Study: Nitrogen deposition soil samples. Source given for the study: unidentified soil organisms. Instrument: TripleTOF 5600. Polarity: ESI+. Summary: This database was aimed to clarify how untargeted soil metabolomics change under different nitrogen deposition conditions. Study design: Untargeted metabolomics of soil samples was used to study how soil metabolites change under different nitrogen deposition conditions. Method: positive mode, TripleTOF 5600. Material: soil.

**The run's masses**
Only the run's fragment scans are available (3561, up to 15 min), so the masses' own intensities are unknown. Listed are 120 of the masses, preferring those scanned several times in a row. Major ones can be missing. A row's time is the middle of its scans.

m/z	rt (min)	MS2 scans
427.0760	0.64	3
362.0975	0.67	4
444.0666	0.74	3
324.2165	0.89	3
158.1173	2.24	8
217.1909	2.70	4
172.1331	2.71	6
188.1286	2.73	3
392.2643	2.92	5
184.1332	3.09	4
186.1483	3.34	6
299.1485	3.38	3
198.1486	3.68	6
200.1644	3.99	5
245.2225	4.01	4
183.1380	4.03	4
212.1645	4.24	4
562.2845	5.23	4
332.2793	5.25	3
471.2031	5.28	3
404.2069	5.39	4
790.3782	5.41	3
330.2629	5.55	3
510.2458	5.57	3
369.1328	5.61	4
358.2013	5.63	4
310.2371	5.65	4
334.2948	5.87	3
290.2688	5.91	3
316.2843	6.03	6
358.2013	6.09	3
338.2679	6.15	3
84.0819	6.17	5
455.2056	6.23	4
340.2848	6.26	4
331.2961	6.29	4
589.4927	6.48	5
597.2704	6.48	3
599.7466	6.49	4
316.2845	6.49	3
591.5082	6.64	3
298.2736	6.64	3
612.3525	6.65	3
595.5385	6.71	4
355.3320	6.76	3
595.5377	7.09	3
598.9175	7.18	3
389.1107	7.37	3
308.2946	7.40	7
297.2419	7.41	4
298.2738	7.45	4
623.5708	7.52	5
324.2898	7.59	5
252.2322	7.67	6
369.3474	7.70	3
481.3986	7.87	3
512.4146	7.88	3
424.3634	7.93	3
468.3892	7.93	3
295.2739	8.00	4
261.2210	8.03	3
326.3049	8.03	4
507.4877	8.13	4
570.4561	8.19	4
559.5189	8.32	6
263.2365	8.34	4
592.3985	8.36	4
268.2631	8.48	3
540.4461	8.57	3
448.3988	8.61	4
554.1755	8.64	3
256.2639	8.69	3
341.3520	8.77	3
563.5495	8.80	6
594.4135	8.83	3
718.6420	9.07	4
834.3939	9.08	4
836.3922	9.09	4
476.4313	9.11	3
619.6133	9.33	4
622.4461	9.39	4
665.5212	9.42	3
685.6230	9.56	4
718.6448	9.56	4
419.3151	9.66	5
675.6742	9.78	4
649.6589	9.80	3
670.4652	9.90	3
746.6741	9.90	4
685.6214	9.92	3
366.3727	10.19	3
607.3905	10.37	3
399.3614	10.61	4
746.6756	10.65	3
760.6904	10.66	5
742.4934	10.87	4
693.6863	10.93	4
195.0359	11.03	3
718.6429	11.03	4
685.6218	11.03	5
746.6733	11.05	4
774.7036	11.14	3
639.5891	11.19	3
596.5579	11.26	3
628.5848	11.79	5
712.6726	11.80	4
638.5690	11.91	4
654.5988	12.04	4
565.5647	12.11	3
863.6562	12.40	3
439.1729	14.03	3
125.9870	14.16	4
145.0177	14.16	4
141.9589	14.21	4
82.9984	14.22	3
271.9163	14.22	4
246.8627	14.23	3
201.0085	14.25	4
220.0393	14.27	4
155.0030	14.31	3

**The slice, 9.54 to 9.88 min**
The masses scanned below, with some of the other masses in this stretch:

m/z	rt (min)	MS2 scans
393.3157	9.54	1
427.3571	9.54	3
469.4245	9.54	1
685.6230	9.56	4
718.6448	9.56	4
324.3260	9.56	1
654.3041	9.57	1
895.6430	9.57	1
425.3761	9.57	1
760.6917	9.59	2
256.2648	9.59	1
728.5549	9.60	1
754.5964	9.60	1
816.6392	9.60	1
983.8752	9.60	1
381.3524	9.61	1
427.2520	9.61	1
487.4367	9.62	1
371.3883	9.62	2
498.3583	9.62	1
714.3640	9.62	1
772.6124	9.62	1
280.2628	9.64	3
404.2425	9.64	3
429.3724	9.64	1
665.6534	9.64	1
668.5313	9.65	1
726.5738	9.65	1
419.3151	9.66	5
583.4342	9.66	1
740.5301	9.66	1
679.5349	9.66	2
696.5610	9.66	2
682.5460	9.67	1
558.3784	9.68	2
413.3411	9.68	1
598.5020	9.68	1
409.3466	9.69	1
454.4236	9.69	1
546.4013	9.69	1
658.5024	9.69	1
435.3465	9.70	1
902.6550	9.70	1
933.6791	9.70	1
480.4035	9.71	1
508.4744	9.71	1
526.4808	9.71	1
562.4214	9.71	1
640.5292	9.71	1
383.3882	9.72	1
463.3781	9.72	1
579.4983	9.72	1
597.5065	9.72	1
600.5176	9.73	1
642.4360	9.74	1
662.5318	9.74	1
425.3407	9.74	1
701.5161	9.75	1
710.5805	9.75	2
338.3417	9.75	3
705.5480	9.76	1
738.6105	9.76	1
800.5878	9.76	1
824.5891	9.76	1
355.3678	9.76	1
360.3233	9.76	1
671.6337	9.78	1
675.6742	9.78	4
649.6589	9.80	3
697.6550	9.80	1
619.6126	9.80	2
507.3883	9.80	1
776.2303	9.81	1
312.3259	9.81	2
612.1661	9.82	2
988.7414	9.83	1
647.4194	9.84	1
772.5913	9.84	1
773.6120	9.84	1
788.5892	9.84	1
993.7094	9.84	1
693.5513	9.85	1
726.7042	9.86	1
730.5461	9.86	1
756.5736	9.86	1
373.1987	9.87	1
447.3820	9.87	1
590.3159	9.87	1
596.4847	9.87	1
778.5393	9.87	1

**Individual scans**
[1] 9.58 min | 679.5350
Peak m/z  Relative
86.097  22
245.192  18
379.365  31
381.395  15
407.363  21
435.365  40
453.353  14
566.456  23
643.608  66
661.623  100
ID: Ion C38H71N4O6+, likely [M+H]+ of C38H70N4O6; structure open. This scan alone may not settle the call.
Annotated peaks: m/z 453.353 C27H49O5+ | m/z 381.395 C23H49N4+ | m/z 379.365 C24H47N2O+ | m/z 245.192 C17H25O+ | m/z 86.097 C5H12N+

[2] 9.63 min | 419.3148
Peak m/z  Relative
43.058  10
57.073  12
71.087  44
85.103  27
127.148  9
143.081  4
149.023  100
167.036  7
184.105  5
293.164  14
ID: Likely Diisononyl phthalate, CC(C)CCCCCCOC(=O)c1ccccc1C(=O)OCCCCCCC(C)C or a close isomer (C26H42O4, [M+H]+). This scan alone may not settle the call.
Annotated peaks: m/z 149.023 C8H5O3+ | m/z 127.148 C9H19+ | m/z 71.087 C5H11+

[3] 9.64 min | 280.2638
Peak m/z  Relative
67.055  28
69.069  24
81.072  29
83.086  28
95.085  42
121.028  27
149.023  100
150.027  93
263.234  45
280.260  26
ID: Ion formula probably C18H34NO+. Possibly formed in the source.

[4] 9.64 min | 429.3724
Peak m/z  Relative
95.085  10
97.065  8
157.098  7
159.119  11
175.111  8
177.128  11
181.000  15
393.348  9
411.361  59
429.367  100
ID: Precursor loses H2O to 411.361. Tentative formulas, best first: C29H49O2+ 0.84; C24H49N2O4+ 0.13. If C29H49O2+: assigned product ions: 411.361 C29H47O+, 393.348 C29H45+, 177.128 C12H17O+, 175.111 C12H15O+, 97.065 C6H9O+, 95.085 C7H11+. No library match.

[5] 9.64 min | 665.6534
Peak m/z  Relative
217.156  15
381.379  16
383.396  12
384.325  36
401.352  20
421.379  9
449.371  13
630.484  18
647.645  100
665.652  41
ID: Ion C42H85N2O3+, likely [M+H]+ of C42H84N2O3; structure open. This scan alone may not settle the call.
Annotated peaks: m/z 665.652 precursor | m/z 647.645 C42H83N2O2+ | m/z 383.396 C24H51N2O+
Ranked candidates for C42H84N2O3 [M+H]+: 13% CCCCCCCCCCCCCCCCCC(=O)NCCCCCCNC(=O)CCCCCCCCCCC(O)CCCCCC (in silico) | 3% CCCCCCCCCCCCCCCCCC(=O)NCCCCCCNC(=O)CC(O)CCCCCCCCCCCCCCC (in silico) | 84% other

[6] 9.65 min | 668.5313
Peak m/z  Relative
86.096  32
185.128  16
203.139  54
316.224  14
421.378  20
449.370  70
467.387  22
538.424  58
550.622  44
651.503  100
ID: Ion C36H70N5O6+, likely [M+NH4]+ of C36H66N4O6; structure open. Likely class: Peptidomimetics.
Annotated peaks: m/z 651.503 C36H67N4O6+ | m/z 467.387 C27H51N2O4+ | m/z 203.139 C9H19N2O3+ | m/z 185.128 C9H17N2O2+ | m/z 86.096 C5H12N+

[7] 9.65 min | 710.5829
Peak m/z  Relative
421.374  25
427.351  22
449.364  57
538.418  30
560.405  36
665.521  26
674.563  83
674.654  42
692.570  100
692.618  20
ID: Precursor loses H2O to 692.570, 2 H2O to 674.563, C2H7N to 665.521. No confident formula. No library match.

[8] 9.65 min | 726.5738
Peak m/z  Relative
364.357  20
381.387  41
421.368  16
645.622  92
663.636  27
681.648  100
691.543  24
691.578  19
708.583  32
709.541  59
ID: Precursor loses H2O + NH3 to 691.543. No confident formula. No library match.

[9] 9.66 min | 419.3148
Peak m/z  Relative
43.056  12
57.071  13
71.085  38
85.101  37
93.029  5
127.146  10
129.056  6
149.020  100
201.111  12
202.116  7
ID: The ion is C26H43O4+. This scan alone may not settle the call.

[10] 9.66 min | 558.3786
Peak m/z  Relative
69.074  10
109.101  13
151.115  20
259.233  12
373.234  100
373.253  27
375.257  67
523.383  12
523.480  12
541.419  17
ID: No confident formula. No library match.

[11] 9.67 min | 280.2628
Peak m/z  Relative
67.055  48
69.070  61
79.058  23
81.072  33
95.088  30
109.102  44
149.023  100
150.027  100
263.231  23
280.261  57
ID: Ion formula probably C18H34NO+. This scan alone may not settle the call. Some main peaks are unassigned, so the spectrum may be mixed.

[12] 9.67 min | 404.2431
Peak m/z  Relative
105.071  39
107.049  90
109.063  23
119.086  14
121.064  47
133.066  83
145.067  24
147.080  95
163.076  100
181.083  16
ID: Ion C23H34NO5+, likely [M+H]+ of C23H33NO5; structure open.
Annotated peaks: m/z 163.076 C10H11O2+ | m/z 147.080 C10H11O+ | m/z 133.066 C9H9O+ | m/z 121.064 C8H9O+ | m/z 119.086 C9H11+ | m/z 107.049 C7H7O+ | m/z 105.071 C8H9+

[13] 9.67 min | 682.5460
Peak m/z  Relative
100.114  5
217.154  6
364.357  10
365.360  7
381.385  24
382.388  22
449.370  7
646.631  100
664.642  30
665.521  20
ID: Precursor loses NH3 to 665.521. By mass alone: 100.114 C6H14N+. No confident formula. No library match.

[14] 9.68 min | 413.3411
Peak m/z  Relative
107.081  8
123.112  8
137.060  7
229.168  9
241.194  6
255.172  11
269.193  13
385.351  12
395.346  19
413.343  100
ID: Ion formula probably C28H45O2+.

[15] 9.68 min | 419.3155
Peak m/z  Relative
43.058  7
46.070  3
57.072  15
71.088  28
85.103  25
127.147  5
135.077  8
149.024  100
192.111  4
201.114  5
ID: Likely Diisononyl phthalate, CC(C)CCCCCCOC(=O)c1ccccc1C(=O)OCCCCCCC(C)C or a close isomer (C26H42O4, [M+H]+). Likely class: Benzene and substituted derivatives. This scan alone may not settle the call.
Annotated peaks: m/z 149.024 C8H5O3+ | m/z 127.147 C9H19+

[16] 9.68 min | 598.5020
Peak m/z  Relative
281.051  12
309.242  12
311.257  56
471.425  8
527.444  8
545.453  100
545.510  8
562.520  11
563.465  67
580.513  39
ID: Ion C35H68NO6+, likely [M+NH4]+ of C35H64O6; structure open.
Annotated peaks: m/z 563.465 C35H63O5+ | m/z 545.453 C35H61O4+ | m/z 527.444 C35H59O3+ | m/z 311.257 C19H35O3+ | m/z 309.242 C19H33O3+

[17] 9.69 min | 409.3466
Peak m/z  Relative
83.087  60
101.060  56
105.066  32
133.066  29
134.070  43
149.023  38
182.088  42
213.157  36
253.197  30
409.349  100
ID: By mass alone: 83.087 C6H11+. No confident formula. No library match.

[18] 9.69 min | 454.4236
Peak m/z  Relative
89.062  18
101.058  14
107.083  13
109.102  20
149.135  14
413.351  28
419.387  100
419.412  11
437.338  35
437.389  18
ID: Precursor loses H2O + NH3 to 419.387. By mass alone: 109.102 C8H13+. No confident formula. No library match.

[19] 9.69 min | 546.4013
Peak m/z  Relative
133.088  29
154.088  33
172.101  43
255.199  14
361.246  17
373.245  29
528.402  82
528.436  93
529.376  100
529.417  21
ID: Ion formula probably C29H56NO8+. This spectrum alone may not be enough to confirm it.

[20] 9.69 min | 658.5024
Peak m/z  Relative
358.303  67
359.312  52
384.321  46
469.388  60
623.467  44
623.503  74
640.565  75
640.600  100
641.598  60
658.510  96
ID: Precursor loses H2O + NH3 to 623.467. No confident formula. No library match.

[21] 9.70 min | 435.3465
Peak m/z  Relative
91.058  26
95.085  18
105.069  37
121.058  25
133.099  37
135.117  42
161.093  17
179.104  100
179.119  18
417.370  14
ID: The ion is C27H47O4+. This scan alone may not settle the call. Some main peaks are unassigned, so the spectrum may be mixed.

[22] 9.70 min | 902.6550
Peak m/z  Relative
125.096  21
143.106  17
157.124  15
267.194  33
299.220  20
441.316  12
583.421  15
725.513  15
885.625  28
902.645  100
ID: Precursor loses NH3 to 885.625. No confident formula. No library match.

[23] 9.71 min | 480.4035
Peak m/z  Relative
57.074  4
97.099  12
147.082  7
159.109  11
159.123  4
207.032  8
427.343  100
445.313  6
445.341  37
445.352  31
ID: Ion formula probably C29H54NO4+. This scan alone may not settle the call.

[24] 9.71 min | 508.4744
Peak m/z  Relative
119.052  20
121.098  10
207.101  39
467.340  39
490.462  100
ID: Ion formula probably C32H62NO3+. Possibly formed in the source.
Annotated peaks: m/z 490.462 C32H60NO2+

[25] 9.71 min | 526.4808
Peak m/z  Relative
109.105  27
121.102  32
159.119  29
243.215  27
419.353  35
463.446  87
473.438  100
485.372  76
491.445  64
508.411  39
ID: Ion formula probably C32H64NO4+.
Annotated peaks: m/z 491.445 C32H59O3+ | m/z 473.438 C32H57O2+ | m/z 463.446 C31H59O2+ | m/z 121.102 C9H13+

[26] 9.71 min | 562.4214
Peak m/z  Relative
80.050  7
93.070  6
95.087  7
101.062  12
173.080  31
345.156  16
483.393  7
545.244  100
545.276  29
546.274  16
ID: By mass alone: 95.087 C7H11+, 80.050 C5H6N+. No confident formula. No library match.

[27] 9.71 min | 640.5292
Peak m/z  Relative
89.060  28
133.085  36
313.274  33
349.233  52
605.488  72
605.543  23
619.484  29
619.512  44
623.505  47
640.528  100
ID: Precursor loses NH3 to 623.505, H2O + NH3 to 605.488. By mass alone: 89.060 C4H9O2+. Commonly read as 89.060 (polyethylene glycol unit), though other structures fit. No confident formula. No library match.

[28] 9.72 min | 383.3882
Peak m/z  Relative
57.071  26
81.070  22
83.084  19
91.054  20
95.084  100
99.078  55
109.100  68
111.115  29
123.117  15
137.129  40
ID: Ion C25H51O2+, likely [M+H]+ of C25H50O2; structure open.
Annotated peaks: m/z 123.117 C9H15+ | m/z 109.100 C8H13+ | m/z 95.084 C7H11+ | m/z 81.070 C6H9+ | m/z 57.071 C4H9+

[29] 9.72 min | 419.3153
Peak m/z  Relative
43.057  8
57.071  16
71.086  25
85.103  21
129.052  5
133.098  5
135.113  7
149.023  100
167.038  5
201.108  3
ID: Likely Diisononyl phthalate, CC(C)CCCCCCOC(=O)c1ccccc1C(=O)OCCCCCCC(C)C or a close isomer (C26H42O4, [M+H]+). This scan alone may not settle the call.
Annotated peaks: m/z 149.023 C8H5O3+ | m/z 71.086 C5H11+ | m/z 57.071 C4H9+

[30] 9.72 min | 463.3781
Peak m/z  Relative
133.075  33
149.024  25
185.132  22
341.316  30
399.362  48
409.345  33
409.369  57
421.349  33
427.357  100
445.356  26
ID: Ion formula probably C29H51O4+.
Annotated peaks: m/z 427.357 C29H47O2+ | m/z 409.369 C26H49O3+ | m/z 409.345 C29H45O+ | m/z 399.362 C28H47O+ | m/z 185.132 C14H17+ | m/z 149.024 C8H5O3+

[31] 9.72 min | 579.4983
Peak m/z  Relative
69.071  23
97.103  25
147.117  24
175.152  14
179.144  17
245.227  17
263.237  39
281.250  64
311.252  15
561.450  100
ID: Ion formula probably C36H67O5+. This scan alone may not settle the call.
Annotated peaks: m/z 281.250 C18H33O2+ | m/z 263.237 C18H31O+ | m/z 245.227 C18H29+ | m/z 179.144 C12H19O+ | m/z 147.117 C11H15+ | m/z 97.103 C7H13+ | m/z 69.071 C5H9+
Ranked candidates for C36H66O5 [M+H]+: 5% CCCCCCC(O)CC=CCCCCCCCC(=O)OC(CC=CCCCCCCCC(=O)O)CCCCCC | 4% CCCCCCC(O)CC=CCCCCCCCC(=O)OC(=O)CCCCCCCC=CCC(O)CCCCCC | 91% other

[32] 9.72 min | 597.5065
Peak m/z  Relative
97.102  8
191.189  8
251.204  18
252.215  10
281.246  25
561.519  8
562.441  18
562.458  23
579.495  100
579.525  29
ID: Ion formula probably C36H69O6+.
Annotated peaks: m/z 579.495 C36H67O5+ | m/z 281.246 C18H33O2+ | m/z 97.102 C7H13+

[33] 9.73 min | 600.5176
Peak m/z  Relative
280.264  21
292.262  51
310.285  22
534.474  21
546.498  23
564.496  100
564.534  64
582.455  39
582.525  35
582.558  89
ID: Precursor loses 2 H2O to 564.496. No confident formula. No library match.

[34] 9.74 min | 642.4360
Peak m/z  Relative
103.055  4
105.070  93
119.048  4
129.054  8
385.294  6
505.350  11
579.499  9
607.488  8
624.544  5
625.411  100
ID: Ion formula probably C38H60NO7+.
Annotated peaks: m/z 625.411 C38H57O7+ | m/z 505.350 C30H49O6+ | m/z 385.294 C22H41O5+ | m/z 129.054 C6H9O3+ | m/z 119.048 C8H7O+ | m/z 105.070 C8H9+ | m/z 103.055 C8H7+
Ranked candidates for C38H56O7 [M+NH4]+: 10% CCCCCCCCCCCCCCCC(=O)OCC(O)C1OC(c2ccc(C)cc2)OC2COC(c3ccc(C)cc3)OC21 (in silico) | 90% other

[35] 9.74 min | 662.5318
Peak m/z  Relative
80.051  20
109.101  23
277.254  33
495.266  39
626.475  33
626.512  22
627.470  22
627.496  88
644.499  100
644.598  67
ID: Precursor loses H2O + NH3 to 627.496, 2 H2O to 626.512. By mass alone: 80.051 C5H6N+. No confident formula. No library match.

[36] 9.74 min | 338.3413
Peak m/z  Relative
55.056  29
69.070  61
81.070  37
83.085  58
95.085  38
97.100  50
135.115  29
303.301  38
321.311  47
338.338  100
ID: Ion C22H44NO+, likely [M+H]+ of C22H43NO; structure open.
Annotated peaks: m/z 338.338 precursor | m/z 97.100 C7H13+ | m/z 95.085 C7H11+ | m/z 83.085 C6H11+ | m/z 81.070 C6H9+ | m/z 69.070 C5H9+ | m/z 55.056 C4H7+

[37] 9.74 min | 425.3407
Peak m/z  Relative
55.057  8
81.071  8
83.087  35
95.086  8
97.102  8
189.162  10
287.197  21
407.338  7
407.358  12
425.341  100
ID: The ion is C29H45O2+. This scan alone may not settle the call.
Annotated peaks: m/z 425.341 precursor | m/z 97.102 C7H13+ | m/z 95.086 C7H11+ | m/z 83.087 C6H11+ | m/z 81.071 C6H9+

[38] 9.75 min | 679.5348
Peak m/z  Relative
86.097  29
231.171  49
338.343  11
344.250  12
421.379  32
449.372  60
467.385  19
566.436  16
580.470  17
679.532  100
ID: Ion C38H71N4O6+, likely [M+H]+ of C38H70N4O6; structure open.
Annotated peaks: m/z 679.532 precursor | m/z 580.470 C33H62N3O5+ | m/z 338.343 C22H44NO+ | m/z 231.171 C11H23N2O3+ | m/z 86.097 C5H12N+

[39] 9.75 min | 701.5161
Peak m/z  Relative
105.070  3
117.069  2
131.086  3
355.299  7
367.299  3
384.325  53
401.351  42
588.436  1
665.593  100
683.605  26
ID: The ion is C38H70N4NaO6+. Another ion of the same compound would help confirm this.

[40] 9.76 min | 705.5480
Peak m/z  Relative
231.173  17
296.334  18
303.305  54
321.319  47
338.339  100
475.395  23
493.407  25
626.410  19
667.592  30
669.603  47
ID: No confident formula. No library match.

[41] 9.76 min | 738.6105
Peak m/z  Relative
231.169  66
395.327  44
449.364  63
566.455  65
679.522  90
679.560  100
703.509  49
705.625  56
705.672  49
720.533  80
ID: No confident formula. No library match.

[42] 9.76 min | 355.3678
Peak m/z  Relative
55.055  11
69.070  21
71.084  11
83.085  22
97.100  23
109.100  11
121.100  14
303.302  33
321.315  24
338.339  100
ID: Elutes with scan 36, and the two masses fit one molecule, C22H43NO, as [M+H]+ there and [M+NH4]+ here. So this ion is probably C22H47N2O+.
Annotated peaks: m/z 338.339 C22H44NO+ | m/z 121.100 C9H13+ | m/z 109.100 C8H13+ | m/z 97.100 C7H13+ | m/z 83.085 C6H11+ | m/z 71.084 C5H11+ | m/z 69.070 C5H9+ | m/z 55.055 C4H7+

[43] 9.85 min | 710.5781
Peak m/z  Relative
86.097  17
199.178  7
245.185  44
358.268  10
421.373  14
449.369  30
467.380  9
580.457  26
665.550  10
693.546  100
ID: Ion formula probably C39H76N5O6+.
Annotated peaks: m/z 693.546 C39H73N4O6+ | m/z 580.457 C34H62NO6+ | m/z 421.373 C21H49N4O4+ | m/z 358.268 C18H36N3O4+ | m/z 245.185 C12H25N2O3+ | m/z 86.097 C5H12N+

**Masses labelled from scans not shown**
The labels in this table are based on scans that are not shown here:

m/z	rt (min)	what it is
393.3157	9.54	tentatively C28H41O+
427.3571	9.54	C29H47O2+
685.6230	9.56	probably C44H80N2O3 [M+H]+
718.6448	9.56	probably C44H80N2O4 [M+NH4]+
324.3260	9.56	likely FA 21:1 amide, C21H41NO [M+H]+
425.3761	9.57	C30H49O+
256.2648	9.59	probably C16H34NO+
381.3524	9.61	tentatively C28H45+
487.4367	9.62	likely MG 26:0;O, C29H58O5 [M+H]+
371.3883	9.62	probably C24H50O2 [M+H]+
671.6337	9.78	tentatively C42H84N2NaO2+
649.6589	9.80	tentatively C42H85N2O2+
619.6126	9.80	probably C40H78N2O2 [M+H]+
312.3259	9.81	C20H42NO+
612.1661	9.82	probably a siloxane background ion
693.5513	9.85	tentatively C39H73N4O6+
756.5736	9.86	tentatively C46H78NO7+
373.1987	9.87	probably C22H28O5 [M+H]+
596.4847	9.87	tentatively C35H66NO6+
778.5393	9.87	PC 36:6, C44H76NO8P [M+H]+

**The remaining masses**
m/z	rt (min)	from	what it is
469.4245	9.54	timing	probably [M+H-H2O]+ of the molecule that gives 487.4367 (likely MG 26:0;O)
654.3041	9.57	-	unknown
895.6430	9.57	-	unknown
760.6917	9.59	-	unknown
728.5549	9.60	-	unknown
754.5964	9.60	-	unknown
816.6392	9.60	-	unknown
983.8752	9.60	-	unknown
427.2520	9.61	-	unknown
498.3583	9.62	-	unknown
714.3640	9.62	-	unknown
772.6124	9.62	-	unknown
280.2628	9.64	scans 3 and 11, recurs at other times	tentatively C18H34NO+ (perhaps background, or a peak's tail)
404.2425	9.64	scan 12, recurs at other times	probably C23H33NO5 [M+H]+ (perhaps background, or a peak's tail)
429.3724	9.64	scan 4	unknown
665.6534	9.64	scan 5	probably C42H84N2O3 [M+H]+
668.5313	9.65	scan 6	probably C36H66N4O6 [M+NH4]+
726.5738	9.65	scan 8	unknown
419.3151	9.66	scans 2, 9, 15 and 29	likely Diisononyl phthalate or an isomer, C26H42O4 [M+H]+, usually a lab contaminant
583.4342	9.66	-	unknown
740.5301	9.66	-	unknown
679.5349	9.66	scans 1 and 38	probably C38H70N4O6 [M+H]+
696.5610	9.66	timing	probably [M+NH4]+ of the molecule that gives 679.5349 (C38H70N4O6)
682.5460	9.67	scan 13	unknown
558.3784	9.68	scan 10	unknown
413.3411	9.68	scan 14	tentatively C28H45O2+
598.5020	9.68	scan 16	probably C35H64O6 [M+NH4]+
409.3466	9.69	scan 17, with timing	probably [M+K]+ of the molecule that gives 371.3883 (C24H50O2)
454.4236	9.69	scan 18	unknown
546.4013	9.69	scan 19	tentatively C29H56NO8+
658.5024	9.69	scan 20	unknown
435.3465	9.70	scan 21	probably C27H47O4+ (the spectrum may be mixed)
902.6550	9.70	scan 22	unknown
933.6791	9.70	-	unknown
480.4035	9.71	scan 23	tentatively C29H54NO4+
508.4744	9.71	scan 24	tentatively C32H62NO3+
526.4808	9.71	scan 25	tentatively C32H64NO4+
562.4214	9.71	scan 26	unknown
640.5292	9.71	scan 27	unknown
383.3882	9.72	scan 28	probably C25H50O2 [M+H]+
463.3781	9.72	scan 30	tentatively C29H51O4+
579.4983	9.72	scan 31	tentatively C36H67O5+
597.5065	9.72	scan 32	tentatively C36H69O6+
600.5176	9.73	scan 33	unknown
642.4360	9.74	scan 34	tentatively C38H60NO7+
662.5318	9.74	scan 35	unknown
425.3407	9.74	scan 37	probably C29H45O2+
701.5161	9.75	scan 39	probably C38H70N4NaO6+
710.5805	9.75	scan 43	tentatively C39H76N5O6+
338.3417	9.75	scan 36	probably C22H43NO [M+H]+
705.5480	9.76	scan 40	unknown
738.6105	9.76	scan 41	unknown
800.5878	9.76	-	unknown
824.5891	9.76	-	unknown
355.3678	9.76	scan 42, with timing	probably [M+NH4]+ of the molecule that gives 338.3417 (C22H43NO)
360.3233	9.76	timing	probably [M+Na]+ of the molecule that gives 338.3417 (C22H43NO)
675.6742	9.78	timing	probably [2M+H]+ of the molecule that gives 338.3417 (C22H43NO)
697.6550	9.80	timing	probably [2M+Na]+ of the molecule that gives 338.3417 (C22H43NO)
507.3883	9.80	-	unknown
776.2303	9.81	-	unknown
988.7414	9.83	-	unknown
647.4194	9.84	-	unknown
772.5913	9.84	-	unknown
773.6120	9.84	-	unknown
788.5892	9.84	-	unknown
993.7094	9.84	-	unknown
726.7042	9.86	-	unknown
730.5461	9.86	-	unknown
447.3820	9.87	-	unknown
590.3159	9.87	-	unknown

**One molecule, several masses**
- At 9.62 min, 2 masses probably come from one molecule, likely MG 26:0;O (C29H58O5): 487.4367 [M+H]+ and 469.4245 [M+H-H2O]+.
- At 9.62 min, 2 masses probably come from one molecule, C24H50O2: 371.3883 [M+H]+ and 409.3466 [M+K]+.
- At 9.66 min, 2 masses probably come from one molecule, C38H70N4O6: 679.5349 [M+H]+ and 696.5610 [M+NH4]+.
- At 9.75 min, 5 masses probably come from one molecule, C22H43NO: 338.3417 [M+H]+, 360.3233 [M+Na]+, 355.3678 [M+NH4]+, 675.6742 [2M+H]+ and 697.6550 [2M+Na]+.